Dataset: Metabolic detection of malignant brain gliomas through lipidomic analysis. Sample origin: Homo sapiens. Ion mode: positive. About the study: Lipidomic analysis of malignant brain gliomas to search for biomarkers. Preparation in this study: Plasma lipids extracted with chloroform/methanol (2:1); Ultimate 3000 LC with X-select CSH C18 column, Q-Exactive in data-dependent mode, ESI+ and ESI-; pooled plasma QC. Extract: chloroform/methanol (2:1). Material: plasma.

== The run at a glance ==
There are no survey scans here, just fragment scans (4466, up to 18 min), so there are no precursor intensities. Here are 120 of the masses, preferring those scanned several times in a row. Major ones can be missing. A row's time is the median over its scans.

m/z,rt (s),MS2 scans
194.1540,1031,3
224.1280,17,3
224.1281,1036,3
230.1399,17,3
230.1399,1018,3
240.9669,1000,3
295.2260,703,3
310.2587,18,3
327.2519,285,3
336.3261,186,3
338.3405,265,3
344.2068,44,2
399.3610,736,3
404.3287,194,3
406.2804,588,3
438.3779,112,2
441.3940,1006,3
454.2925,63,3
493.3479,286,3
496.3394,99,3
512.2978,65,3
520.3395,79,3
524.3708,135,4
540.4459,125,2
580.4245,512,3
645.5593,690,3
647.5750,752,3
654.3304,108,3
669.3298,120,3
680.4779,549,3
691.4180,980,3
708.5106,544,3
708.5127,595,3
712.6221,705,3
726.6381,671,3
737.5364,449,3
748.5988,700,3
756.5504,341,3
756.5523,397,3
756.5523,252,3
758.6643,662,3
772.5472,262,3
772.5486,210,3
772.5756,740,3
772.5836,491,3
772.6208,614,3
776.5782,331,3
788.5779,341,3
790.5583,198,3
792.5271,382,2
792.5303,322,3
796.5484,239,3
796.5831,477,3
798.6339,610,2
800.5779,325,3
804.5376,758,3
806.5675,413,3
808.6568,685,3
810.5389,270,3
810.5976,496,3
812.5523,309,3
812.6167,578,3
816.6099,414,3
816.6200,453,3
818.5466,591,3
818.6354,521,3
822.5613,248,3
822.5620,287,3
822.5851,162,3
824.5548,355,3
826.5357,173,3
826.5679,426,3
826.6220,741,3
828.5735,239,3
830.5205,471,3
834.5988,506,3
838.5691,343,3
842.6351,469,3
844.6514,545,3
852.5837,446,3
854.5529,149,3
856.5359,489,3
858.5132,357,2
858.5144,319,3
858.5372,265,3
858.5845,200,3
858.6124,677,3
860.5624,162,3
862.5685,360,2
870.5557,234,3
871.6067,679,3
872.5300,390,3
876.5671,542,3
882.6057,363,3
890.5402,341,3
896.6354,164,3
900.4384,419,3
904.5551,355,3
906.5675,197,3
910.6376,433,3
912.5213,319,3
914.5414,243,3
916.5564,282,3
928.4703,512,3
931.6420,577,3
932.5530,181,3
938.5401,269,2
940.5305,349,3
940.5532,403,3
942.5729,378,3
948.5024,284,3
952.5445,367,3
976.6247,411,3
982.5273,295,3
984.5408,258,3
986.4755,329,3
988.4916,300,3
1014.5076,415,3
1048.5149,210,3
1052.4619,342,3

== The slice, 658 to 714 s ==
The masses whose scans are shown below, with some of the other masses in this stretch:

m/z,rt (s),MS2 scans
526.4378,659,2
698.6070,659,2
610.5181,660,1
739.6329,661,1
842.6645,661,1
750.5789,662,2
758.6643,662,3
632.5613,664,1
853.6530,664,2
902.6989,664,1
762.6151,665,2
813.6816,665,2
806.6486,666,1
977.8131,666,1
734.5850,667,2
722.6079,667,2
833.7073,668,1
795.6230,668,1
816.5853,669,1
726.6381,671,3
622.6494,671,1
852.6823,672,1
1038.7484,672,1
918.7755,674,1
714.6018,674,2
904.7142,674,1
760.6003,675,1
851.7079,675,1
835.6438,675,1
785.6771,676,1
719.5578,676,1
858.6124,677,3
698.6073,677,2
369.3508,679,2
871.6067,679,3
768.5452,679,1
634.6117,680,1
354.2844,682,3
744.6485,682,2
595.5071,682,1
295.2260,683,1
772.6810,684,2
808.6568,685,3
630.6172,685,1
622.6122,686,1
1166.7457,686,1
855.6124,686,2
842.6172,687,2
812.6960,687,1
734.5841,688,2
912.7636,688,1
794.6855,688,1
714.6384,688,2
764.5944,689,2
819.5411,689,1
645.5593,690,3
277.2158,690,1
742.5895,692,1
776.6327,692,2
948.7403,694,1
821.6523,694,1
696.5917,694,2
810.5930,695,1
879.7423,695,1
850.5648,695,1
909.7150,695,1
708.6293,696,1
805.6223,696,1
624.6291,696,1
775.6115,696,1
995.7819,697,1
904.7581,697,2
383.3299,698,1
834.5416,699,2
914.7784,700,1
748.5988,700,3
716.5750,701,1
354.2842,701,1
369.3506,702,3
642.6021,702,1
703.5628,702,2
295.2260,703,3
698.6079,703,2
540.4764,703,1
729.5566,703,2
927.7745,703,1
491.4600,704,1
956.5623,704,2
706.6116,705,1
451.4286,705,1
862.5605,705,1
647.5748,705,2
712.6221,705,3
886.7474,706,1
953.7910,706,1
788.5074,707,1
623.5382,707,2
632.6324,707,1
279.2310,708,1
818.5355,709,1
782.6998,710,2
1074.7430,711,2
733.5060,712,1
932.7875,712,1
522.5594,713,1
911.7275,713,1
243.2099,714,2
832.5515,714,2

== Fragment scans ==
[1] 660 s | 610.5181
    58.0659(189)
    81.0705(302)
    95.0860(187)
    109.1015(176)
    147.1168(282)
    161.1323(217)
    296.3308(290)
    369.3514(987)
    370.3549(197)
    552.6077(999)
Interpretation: The ion is C40H68NO3+. Confidence 0.99. Class: Steroids and steroid derivatives.
Peak formulas, by exact mass: 81.0705 = C6H9+; 95.0860 = C7H11+; 109.1015 = C8H13+; 147.1168 = C11H15+; 161.1323 = C12H17+; 296.3308 = C20H42N+; 369.3514 = C27H45+

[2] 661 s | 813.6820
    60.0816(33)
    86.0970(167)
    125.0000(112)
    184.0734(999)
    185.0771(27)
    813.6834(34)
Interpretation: Lipid: SM 42:2;O2 (C47H93N2O6P, [M+H]+).
Peak formulas, by exact mass: 86.0970 = C5H12N+; 125.0000 = C2H6O4P+; 813.6834 = C47H94N2O6P+ precursor

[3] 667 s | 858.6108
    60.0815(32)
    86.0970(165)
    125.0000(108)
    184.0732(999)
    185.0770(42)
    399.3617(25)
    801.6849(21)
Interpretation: Best ion formula, uncertain: C45H90NNaO10P+. This ion alone may not settle the call. Confidence 0.57.
Peak formulas, by exact mass: 86.0970 = C5H12N+

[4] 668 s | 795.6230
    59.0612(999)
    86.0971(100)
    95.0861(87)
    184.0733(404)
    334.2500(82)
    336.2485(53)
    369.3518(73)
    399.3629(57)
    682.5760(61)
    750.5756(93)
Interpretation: Fragments with one fitting formula: 95.0861 C7H11+, 86.0971 C5H12N+, 59.0612 C2H7N2+. No confident formula. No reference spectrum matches.

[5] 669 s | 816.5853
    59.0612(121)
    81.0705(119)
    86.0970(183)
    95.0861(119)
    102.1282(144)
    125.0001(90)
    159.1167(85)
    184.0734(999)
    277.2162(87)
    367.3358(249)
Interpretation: Level 3: PC O-40:8 | C48H82NO7P | [M+H]+.
Peak formulas, by exact mass: 81.0705 = C6H9+; 86.0970 = C5H12N+; 95.0861 = C7H11+; 102.1282 = C6H16N+; 125.0001 = C2H6O4P+; 159.1167 = C12H15+; 277.2162 = C18H29O2+; 367.3358 = C27H43+

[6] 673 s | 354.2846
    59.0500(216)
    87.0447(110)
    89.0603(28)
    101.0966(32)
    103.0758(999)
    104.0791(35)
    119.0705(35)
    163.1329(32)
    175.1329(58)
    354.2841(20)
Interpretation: C17H40NO6+; most likely C17H36O6 as [M+NH4]+. No structure assigned. Confidence 0.95. Class: Organooxygen compounds.
Possible structures for C17H36O6 [M+NH4]+ (probability): CCCCOCCOCCOCOCCOCCOCCCC (42%); none of these (58%)
Peak formulas, by exact mass: 59.0500 = C3H7O+; 87.0447 = C4H7O2+; 103.0758 = C5H11O2+; 175.1329 = C9H19O3+; 354.2841 = C17H40NO6+ precursor

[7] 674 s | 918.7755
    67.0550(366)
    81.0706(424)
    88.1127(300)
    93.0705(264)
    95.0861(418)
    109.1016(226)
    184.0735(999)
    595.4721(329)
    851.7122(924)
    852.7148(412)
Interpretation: Fragments with one fitting formula: 109.1016 C8H13+, 95.0861 C7H11+, 93.0705 C7H9+, 88.1127 C5H14N+, 81.0706 C6H9+, 67.0550 C5H7+. No confident formula. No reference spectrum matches.

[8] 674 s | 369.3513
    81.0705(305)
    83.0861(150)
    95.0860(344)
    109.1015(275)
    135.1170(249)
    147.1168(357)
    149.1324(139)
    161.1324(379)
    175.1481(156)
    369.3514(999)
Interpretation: The ion is C27H45+. Confidence 1.00. Class: Steroids and steroid derivatives. Possibly formed in the source.
Peak formulas, by exact mass: 81.0705 = C6H9+; 83.0861 = C6H11+; 95.0860 = C7H11+; 109.1015 = C8H13+; 135.1170 = C10H15+; 147.1168 = C11H15+; 149.1324 = C11H17+; 161.1324 = C12H17+; 175.1481 = C13H19+; 369.3514 = C27H45+ precursor

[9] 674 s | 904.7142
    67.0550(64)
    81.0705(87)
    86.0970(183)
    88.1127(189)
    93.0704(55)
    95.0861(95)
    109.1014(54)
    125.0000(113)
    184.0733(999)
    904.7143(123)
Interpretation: C54H99NO7P+; most likely C54H98NO7P as [M+H]+. No structure assigned. A better scan would help confirm this. Confidence 0.82.
Peak formulas, by exact mass: 67.0550 = C5H7+; 81.0705 = C6H9+; 86.0970 = C5H12N+; 88.1127 = C5H14N+; 93.0704 = C7H9+; 95.0861 = C7H11+; 109.1014 = C8H13+; 125.0000 = C2H6O4P+; 904.7143 = C54H99NO7P+ precursor

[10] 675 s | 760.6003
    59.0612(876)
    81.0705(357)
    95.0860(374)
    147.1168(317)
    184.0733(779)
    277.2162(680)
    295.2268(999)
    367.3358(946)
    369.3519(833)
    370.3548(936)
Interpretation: Fragments with one fitting formula: 147.1168 C11H15+, 95.0860 C7H11+, 81.0705 C6H9+, 59.0612 C2H7N2+. No confident formula. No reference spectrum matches.

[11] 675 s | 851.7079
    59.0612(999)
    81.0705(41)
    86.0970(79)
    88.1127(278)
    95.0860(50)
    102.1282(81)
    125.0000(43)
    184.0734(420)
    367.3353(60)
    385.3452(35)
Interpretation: Fragments with one fitting formula: 102.1282 C6H16N+, 95.0860 C7H11+, 88.1127 C5H14N+, 86.0970 C5H12N+, 59.0612 C2H7N2+. No confident formula. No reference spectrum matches.

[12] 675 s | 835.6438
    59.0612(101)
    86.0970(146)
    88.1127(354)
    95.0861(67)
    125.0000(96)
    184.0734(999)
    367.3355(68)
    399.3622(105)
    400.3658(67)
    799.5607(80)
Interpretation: Fragments with one fitting formula: 95.0861 C7H11+, 88.1127 C5H14N+, 86.0970 C5H12N+, 59.0612 C2H7N2+. No confident formula. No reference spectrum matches.

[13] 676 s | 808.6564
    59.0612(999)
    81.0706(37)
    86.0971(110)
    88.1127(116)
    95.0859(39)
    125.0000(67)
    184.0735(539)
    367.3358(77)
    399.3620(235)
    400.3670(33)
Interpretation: Fragments with one fitting formula: 88.1127 C5H14N+, 86.0971 C5H12N+, 59.0612 C2H7N2+. No confident formula. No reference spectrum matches.

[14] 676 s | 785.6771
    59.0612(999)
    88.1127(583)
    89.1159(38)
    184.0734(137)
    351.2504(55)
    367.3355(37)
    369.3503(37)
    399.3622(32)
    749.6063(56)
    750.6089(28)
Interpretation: Best ion formula, uncertain: C49H89N2O5+. This ion alone may not settle the call. Confidence 0.71.
Peak formulas, by exact mass: 59.0612 = C2H7N2+; 88.1127 = C5H14N+

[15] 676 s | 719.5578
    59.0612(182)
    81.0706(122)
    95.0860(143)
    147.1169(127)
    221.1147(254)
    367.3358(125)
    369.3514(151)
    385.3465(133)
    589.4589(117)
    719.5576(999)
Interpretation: Best ion formula, uncertain: C45H76NaO5+. This ion alone may not settle the call. Confidence 0.69.
Peak formulas, by exact mass: 81.0706 = C6H9+; 95.0860 = C7H11+; 147.1169 = C11H15+; 221.1147 = C11H18NaO3+; 589.4589 = C38H62NaO3+; 719.5576 = C45H76NaO5+ precursor

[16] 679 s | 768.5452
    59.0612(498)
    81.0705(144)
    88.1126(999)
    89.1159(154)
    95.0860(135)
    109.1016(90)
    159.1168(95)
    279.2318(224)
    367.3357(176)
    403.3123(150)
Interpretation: Fragments with one fitting formula: 109.1016 C8H13+, 95.0860 C7H11+, 88.1126 C5H14N+, 81.0705 C6H9+, 59.0612 C2H7N2+. No confident formula. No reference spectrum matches.

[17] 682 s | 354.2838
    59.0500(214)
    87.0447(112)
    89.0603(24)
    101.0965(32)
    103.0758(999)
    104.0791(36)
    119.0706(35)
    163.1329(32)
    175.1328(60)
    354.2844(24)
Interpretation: C17H40NO6+; most likely C17H36O6 as [M+NH4]+. No structure assigned. Confidence 0.95. Class: Organooxygen compounds.
Possible structures for C17H36O6 [M+NH4]+ (probability): CCCCOCCOCCOCOCCOCCOCCCC (42%); none of these (58%)
Peak formulas, by exact mass: 59.0500 = C3H7O+; 87.0447 = C4H7O2+; 103.0758 = C5H11O2+; 175.1328 = C9H19O3+; 354.2844 = C17H40NO6+ precursor

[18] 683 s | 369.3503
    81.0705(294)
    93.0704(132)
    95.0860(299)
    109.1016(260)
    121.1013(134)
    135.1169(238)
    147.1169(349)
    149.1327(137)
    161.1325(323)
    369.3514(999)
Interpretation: The ion is C27H45+. Confidence 1.00. Class: Steroids and steroid derivatives. Possibly formed in the source.
Peak formulas, by exact mass: 81.0705 = C6H9+; 93.0704 = C7H9+; 95.0860 = C7H11+; 109.1016 = C8H13+; 121.1013 = C9H13+; 135.1169 = C10H15+; 147.1169 = C11H15+; 149.1327 = C11H17+; 161.1325 = C12H17+; 369.3514 = C27H45+ precursor

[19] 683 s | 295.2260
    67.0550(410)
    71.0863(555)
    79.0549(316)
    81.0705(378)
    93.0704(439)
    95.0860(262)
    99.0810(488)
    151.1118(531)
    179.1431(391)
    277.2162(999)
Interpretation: The ion is C18H31O3+. Confidence 1.00. Class: Fatty Acyls.
Peak formulas, by exact mass: 67.0550 = C5H7+; 71.0863 = C5H11+; 79.0549 = C6H7+; 81.0705 = C6H9+; 93.0704 = C7H9+; 95.0860 = C7H11+; 99.0810 = C6H11O+; 151.1118 = C10H15O+; 179.1431 = C12H19O+; 277.2162 = C18H29O2+

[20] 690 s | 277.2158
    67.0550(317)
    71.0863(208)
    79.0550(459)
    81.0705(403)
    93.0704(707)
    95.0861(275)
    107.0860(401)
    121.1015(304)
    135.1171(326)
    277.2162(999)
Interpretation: The ion is C18H29O2+. Confidence 1.00.
Peak formulas, by exact mass: 67.0550 = C5H7+; 71.0863 = C5H11+; 79.0550 = C6H7+; 81.0705 = C6H9+; 93.0704 = C7H9+; 95.0861 = C7H11+; 107.0860 = C8H11+; 121.1015 = C9H13+; 135.1171 = C10H15+; 277.2162 = C18H29O2+ precursor

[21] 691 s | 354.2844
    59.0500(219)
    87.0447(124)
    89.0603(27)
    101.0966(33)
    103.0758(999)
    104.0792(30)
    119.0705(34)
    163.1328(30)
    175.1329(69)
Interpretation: C17H40NO6+; most likely C17H36O6 as [M+NH4]+. No structure assigned. Confidence 0.95. Class: Organooxygen compounds.
Possible structures for C17H36O6 [M+NH4]+ (probability): CCCCOCCOCCOCOCCOCCOCCCC (42%); none of these (58%)
Peak formulas, by exact mass: 59.0500 = C3H7O+; 87.0447 = C4H7O2+; 103.0758 = C5H11O2+; 175.1329 = C9H19O3+

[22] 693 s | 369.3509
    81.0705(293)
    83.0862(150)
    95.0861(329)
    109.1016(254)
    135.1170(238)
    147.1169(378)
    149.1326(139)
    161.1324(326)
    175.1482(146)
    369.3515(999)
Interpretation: The ion is C27H45+. Confidence 1.00. Class: Steroids and steroid derivatives. Possibly formed in the source.
Peak formulas, by exact mass: 81.0705 = C6H9+; 83.0862 = C6H11+; 95.0861 = C7H11+; 109.1016 = C8H13+; 135.1170 = C10H15+; 147.1169 = C11H15+; 149.1326 = C11H17+; 161.1324 = C12H17+; 175.1482 = C13H19+; 369.3515 = C27H45+ precursor

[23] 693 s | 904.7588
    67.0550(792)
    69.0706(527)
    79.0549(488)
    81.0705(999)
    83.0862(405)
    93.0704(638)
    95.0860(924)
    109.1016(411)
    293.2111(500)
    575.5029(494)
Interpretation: The ion is C55H102NO8+. Confidence 0.96.
Peak formulas, by exact mass: 67.0550 = C5H7+; 69.0706 = C5H9+; 79.0549 = C6H7+; 81.0705 = C6H9+; 83.0862 = C6H11+; 93.0704 = C7H9+; 95.0860 = C7H11+; 109.1016 = C8H13+; 293.2111 = C18H29O3+; 575.5029 = C37H67O4+

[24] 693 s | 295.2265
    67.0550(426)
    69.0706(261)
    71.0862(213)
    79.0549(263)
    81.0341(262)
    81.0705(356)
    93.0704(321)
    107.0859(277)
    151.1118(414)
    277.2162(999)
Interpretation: The ion is C18H31O3+. Confidence 1.00. Class: Fatty Acyls.
Peak formulas, by exact mass: 67.0550 = C5H7+; 69.0706 = C5H9+; 71.0862 = C5H11+; 79.0549 = C6H7+; 81.0341 = C5H5O+; 81.0705 = C6H9+; 93.0704 = C7H9+; 107.0859 = C8H11+; 151.1118 = C10H15O+; 277.2162 = C18H29O2+

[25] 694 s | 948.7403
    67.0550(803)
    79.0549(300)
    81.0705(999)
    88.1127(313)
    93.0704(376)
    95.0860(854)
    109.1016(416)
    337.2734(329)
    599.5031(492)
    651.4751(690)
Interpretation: Fragments with one fitting formula: 109.1016 C8H13+, 95.0860 C7H11+, 93.0704 C7H9+, 88.1127 C5H14N+, 81.0705 C6H9+, 79.0549 C6H7+, 67.0550 C5H7+. No confident formula. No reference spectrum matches.

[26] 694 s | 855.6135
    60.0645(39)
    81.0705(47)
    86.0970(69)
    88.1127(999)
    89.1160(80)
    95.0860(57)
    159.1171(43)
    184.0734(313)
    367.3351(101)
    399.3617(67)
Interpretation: Fragments with one fitting formula: 95.0860 C7H11+, 88.1127 C5H14N+, 86.0970 C5H12N+. No confident formula. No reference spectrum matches.

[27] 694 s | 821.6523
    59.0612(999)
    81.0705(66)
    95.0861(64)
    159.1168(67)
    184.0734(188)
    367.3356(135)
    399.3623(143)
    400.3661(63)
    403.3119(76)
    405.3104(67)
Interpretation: Fragments with one fitting formula: 95.0861 C7H11+, 81.0705 C6H9+, 59.0612 C2H7N2+. No confident formula. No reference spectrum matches.

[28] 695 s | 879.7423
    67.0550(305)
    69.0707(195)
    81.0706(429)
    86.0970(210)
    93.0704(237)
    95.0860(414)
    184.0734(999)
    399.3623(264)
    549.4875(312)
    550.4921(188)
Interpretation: Fragments with one fitting formula: 95.0860 C7H11+, 93.0704 C7H9+, 86.0970 C5H12N+, 81.0706 C6H9+, 69.0707 C5H9+, 67.0550 C5H7+. No confident formula. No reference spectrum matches.

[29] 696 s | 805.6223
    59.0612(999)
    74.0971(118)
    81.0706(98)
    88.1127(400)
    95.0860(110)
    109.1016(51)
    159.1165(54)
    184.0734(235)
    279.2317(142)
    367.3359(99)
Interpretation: Fragments with one fitting formula: 109.1016 C8H13+, 95.0860 C7H11+, 88.1127 C5H14N+, 81.0706 C6H9+, 74.0971 C4H12N+, 59.0612 C2H7N2+. No confident formula. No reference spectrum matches.

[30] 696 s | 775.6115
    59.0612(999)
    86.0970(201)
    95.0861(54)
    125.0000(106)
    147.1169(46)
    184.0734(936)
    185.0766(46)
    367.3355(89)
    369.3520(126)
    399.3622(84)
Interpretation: Fragments with one fitting formula: 95.0861 C7H11+, 86.0970 C5H12N+, 59.0612 C2H7N2+. No confident formula. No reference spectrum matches.

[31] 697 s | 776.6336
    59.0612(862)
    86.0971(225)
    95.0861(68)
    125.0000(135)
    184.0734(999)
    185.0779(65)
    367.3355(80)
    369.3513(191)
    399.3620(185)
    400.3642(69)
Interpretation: Fragments with one fitting formula: 95.0861 C7H11+, 86.0971 C5H12N+, 59.0612 C2H7N2+. No confident formula. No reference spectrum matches.

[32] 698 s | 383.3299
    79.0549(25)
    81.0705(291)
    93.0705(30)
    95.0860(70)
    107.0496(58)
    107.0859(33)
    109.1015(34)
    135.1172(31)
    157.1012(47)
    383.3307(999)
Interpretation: C27H43O+; most likely C27H42O as [M+H]+. No structure assigned. Confidence 0.80. Class: Steroids and steroid derivatives.
Possible structures for C27H42O [M+H]+ (probability): 3,5-cholestadien-7-one, CC(C)CCCC(C)C1CCC2C3C(=O)C=C4C=CCCC4(C)C3CCC12C (16%); CC(C)CCCC(C)C1CCC2C3=CC=C4CC(=O)CCC4(C)C3CCC21C (15%); none of these (69%)
Peak formulas, by exact mass: 79.0549 = C6H7+; 81.0705 = C6H9+; 93.0705 = C7H9+; 95.0860 = C7H11+; 107.0496 = C7H7O+; 107.0859 = C8H11+; 109.1015 = C8H13+; 135.1172 = C10H15+; 157.1012 = C12H13+; 383.3307 = C27H43O+ precursor

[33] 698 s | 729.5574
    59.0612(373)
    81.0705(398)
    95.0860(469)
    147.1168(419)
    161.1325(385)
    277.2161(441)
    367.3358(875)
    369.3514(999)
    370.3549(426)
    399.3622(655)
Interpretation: C47H78KO3+; most likely C47H78O3 as [M+K]+. No structure assigned. Confidence 0.90. Class: Steroids and steroid derivatives. This ion alone may not settle the call.
Peak formulas, by exact mass: 81.0705 = C6H9+; 95.0860 = C7H11+; 147.1168 = C11H15+; 161.1325 = C12H17+; 277.2161 = C18H29O2+; 367.3358 = C27H43+; 369.3514 = C27H45+; 399.3622 = C28H47O+

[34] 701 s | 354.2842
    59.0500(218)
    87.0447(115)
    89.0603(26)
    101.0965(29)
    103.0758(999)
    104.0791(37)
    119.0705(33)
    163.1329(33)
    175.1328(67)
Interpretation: C17H40NO6+; most likely C17H36O6 as [M+NH4]+. No structure assigned. Confidence 0.95. Class: Organooxygen compounds.
Possible structures for C17H36O6 [M+NH4]+ (probability): CCCCOCCOCCOCOCCOCCOCCCC (42%); none of these (58%)
Peak formulas, by exact mass: 59.0500 = C3H7O+; 87.0447 = C4H7O2+; 103.0758 = C5H11O2+; 175.1328 = C9H19O3+

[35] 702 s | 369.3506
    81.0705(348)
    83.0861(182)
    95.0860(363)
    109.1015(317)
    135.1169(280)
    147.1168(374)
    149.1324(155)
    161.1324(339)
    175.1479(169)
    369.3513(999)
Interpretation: The ion is C27H45+. Confidence 1.00. Class: Steroids and steroid derivatives. Possibly formed in the source.
Peak formulas, by exact mass: 81.0705 = C6H9+; 83.0861 = C6H11+; 95.0860 = C7H11+; 109.1015 = C8H13+; 135.1169 = C10H15+; 147.1168 = C11H15+; 149.1324 = C11H17+; 161.1324 = C12H17+; 175.1479 = C13H19+; 369.3513 = C27H45+ precursor

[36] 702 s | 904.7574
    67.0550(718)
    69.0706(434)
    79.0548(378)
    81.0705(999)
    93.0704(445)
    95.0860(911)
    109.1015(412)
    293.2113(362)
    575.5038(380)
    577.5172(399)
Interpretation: The ion is C55H102NO8+. Confidence 0.96.
Peak formulas, by exact mass: 67.0550 = C5H7+; 69.0706 = C5H9+; 79.0548 = C6H7+; 81.0705 = C6H9+; 93.0704 = C7H9+; 95.0860 = C7H11+; 109.1015 = C8H13+; 293.2113 = C18H29O3+; 575.5038 = C37H67O4+; 577.5172 = C37H69O4+

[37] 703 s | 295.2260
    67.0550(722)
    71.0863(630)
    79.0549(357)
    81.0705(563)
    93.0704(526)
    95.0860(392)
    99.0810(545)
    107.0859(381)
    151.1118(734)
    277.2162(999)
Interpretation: The ion is C18H31O3+. Confidence 1.00.
Peak formulas, by exact mass: 67.0550 = C5H7+; 71.0863 = C5H11+; 79.0549 = C6H7+; 81.0705 = C6H9+; 93.0704 = C7H9+; 95.0860 = C7H11+; 99.0810 = C6H11O+; 107.0859 = C8H11+; 151.1118 = C10H15O+; 277.2162 = C18H29O2+

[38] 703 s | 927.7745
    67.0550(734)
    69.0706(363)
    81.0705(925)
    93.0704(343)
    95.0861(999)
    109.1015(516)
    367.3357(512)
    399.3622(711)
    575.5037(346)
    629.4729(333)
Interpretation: Best ion formula, uncertain: C57H103N2O7+. This ion alone may not settle the call. Confidence 0.82.
Peak formulas, by exact mass: 67.0550 = C5H7+; 69.0706 = C5H9+; 81.0705 = C6H9+; 93.0704 = C7H9+; 95.0861 = C7H11+; 109.1015 = C8H13+

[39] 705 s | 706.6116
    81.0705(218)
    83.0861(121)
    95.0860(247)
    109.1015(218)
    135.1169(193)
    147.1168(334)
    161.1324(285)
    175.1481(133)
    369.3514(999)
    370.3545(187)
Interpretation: [M+NH4]+ of CE 20:4;O, C47H76O3. Confidence 0.93.
Peak formulas, by exact mass: 81.0705 = C6H9+; 83.0861 = C6H11+; 95.0860 = C7H11+; 109.1015 = C8H13+; 135.1169 = C10H15+; 147.1168 = C11H15+; 161.1324 = C12H17+; 175.1481 = C13H19+; 369.3514 = C27H45+

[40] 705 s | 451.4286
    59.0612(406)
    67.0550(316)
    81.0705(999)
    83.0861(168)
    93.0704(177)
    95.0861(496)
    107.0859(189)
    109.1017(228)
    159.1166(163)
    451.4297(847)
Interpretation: Fragments with one fitting formula: 109.1017 C8H13+, 107.0859 C8H11+, 95.0861 C7H11+, 93.0704 C7H9+, 83.0861 C6H11+, 81.0705 C6H9+, 67.0550 C5H7+, 59.0612 C2H7N2+. No confident formula. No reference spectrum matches.

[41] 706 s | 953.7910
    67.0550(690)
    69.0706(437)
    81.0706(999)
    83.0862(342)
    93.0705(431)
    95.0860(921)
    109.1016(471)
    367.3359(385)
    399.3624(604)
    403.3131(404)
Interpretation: The ion is C59H105N2O7+. This ion alone may not settle the call. Confidence 0.93.
Peak formulas, by exact mass: 67.0550 = C5H7+; 69.0706 = C5H9+; 81.0706 = C6H9+; 83.0862 = C6H11+; 93.0705 = C7H9+; 95.0860 = C7H11+; 109.1016 = C8H13+; 367.3359 = C27H43+; 403.3131 = C28H39N2+

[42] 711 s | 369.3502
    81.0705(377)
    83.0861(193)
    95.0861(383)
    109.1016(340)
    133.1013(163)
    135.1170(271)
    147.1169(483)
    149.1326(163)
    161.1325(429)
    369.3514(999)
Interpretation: The ion is C27H45+. Confidence 1.00. Class: Steroids and steroid derivatives. Possibly formed in the source.
Peak formulas, by exact mass: 81.0705 = C6H9+; 83.0861 = C6H11+; 95.0861 = C7H11+; 109.1016 = C8H13+; 133.1013 = C10H13+; 135.1170 = C10H15+; 147.1169 = C11H15+; 149.1326 = C11H17+; 161.1325 = C12H17+; 369.3514 = C27H45+ precursor

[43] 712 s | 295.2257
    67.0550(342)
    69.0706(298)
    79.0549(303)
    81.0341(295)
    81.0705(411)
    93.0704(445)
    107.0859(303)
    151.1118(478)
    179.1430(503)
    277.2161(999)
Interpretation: The ion is C18H31O3+. Confidence 1.00.
Peak formulas, by exact mass: 67.0550 = C5H7+; 69.0706 = C5H9+; 79.0549 = C6H7+; 81.0341 = C5H5O+; 81.0705 = C6H9+; 93.0704 = C7H9+; 107.0859 = C8H11+; 151.1118 = C10H15O+; 179.1430 = C12H19O+; 277.2161 = C18H29O2+

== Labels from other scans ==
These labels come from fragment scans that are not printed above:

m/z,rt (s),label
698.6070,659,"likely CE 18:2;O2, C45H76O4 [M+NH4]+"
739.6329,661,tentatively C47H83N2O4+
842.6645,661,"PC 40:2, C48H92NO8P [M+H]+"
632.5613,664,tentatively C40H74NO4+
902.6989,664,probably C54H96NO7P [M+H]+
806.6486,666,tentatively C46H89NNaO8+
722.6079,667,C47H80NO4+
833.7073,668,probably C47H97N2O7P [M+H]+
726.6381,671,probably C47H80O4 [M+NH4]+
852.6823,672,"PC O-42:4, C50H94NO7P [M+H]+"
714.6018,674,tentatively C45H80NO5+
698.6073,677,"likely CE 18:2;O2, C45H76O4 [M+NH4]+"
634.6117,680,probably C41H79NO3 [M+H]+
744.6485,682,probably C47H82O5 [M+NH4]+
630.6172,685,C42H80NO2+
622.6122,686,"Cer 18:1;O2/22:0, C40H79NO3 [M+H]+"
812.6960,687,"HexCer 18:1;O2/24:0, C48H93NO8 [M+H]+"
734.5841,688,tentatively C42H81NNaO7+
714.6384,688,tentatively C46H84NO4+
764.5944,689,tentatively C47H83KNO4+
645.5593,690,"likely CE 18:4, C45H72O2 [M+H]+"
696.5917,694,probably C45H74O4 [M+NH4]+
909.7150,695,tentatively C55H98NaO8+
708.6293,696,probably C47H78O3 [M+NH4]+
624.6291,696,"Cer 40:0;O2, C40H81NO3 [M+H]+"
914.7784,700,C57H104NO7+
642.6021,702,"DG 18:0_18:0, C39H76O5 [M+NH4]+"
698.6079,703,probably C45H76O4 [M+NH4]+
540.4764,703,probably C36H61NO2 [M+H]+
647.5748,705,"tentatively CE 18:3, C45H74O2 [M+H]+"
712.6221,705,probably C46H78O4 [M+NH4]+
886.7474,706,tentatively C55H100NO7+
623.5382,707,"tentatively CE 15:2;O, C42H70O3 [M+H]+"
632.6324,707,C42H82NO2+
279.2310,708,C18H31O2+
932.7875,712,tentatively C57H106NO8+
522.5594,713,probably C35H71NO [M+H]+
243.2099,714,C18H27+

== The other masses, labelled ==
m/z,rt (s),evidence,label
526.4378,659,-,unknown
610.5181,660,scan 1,C40H68NO3+
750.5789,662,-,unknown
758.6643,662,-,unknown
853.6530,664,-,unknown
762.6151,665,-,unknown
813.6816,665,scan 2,"SM 42:2;O2, C47H93N2O6P [M+H]+"
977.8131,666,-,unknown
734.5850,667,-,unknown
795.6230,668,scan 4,unknown
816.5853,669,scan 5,"PC O-40:8, C48H82NO7P [M+H]+"
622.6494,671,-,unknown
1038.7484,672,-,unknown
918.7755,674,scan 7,unknown
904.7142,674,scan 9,probably C54H98NO7P [M+H]+
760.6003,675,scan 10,unknown
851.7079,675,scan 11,unknown
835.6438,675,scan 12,unknown
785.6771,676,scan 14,tentatively C49H89N2O5+
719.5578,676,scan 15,tentatively C45H76NaO5+
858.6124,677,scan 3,tentatively C45H90NNaO10P+
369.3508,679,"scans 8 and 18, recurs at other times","C27H45+ (perhaps background, or a peak's tail)"
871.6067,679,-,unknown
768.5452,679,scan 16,unknown
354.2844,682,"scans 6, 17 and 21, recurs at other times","probably C17H36O6 [M+NH4]+ (perhaps background, or a peak's tail)"
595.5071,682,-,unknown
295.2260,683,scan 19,C18H31O3+
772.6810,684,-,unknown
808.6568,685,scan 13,unknown
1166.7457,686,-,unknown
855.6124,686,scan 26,unknown
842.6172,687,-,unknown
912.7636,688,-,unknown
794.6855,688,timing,probably [M+H-H2O]+ of the molecule that gives 812.6960 (HexCer 18:1;O2/24:0)
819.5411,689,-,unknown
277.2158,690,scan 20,C18H29O2+
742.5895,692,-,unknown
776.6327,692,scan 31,unknown
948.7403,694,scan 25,unknown
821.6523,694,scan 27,unknown
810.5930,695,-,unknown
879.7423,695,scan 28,unknown
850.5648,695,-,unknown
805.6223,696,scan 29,unknown
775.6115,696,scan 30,unknown
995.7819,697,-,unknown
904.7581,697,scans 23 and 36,C55H102NO8+
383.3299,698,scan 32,probably C27H42O [M+H]+
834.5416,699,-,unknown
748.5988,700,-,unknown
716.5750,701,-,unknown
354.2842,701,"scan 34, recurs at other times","probably C17H36O6 [M+NH4]+ (perhaps background, or a peak's tail)"
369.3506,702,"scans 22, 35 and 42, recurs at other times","C27H45+ (perhaps background, or a peak's tail)"
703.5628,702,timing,probably [M+Na]+ of the molecule that gives 698.6079 (C45H76O4)
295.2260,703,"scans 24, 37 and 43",C18H31O3+
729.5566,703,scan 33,probably C47H78O3 [M+K]+
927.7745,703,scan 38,tentatively C57H103N2O7+
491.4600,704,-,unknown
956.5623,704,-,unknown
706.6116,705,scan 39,"CE 20:4;O, C47H76O3 [M+NH4]+"
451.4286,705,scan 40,unknown
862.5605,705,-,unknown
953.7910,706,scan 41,probably C59H105N2O7+
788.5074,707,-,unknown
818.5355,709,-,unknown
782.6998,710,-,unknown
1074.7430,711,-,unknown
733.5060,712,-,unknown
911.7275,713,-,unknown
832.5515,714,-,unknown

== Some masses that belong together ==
- At 687 s, 2 masses probably come from one molecule, HexCer 18:1;O2/24:0 (C48H93NO8): 812.6960 [M+H]+ and 794.6855 [M+H-H2O]+.
- At 703 s, 2 masses probably come from one molecule, C45H76O4: 698.6079 [M+NH4]+ and 703.5628 [M+Na]+.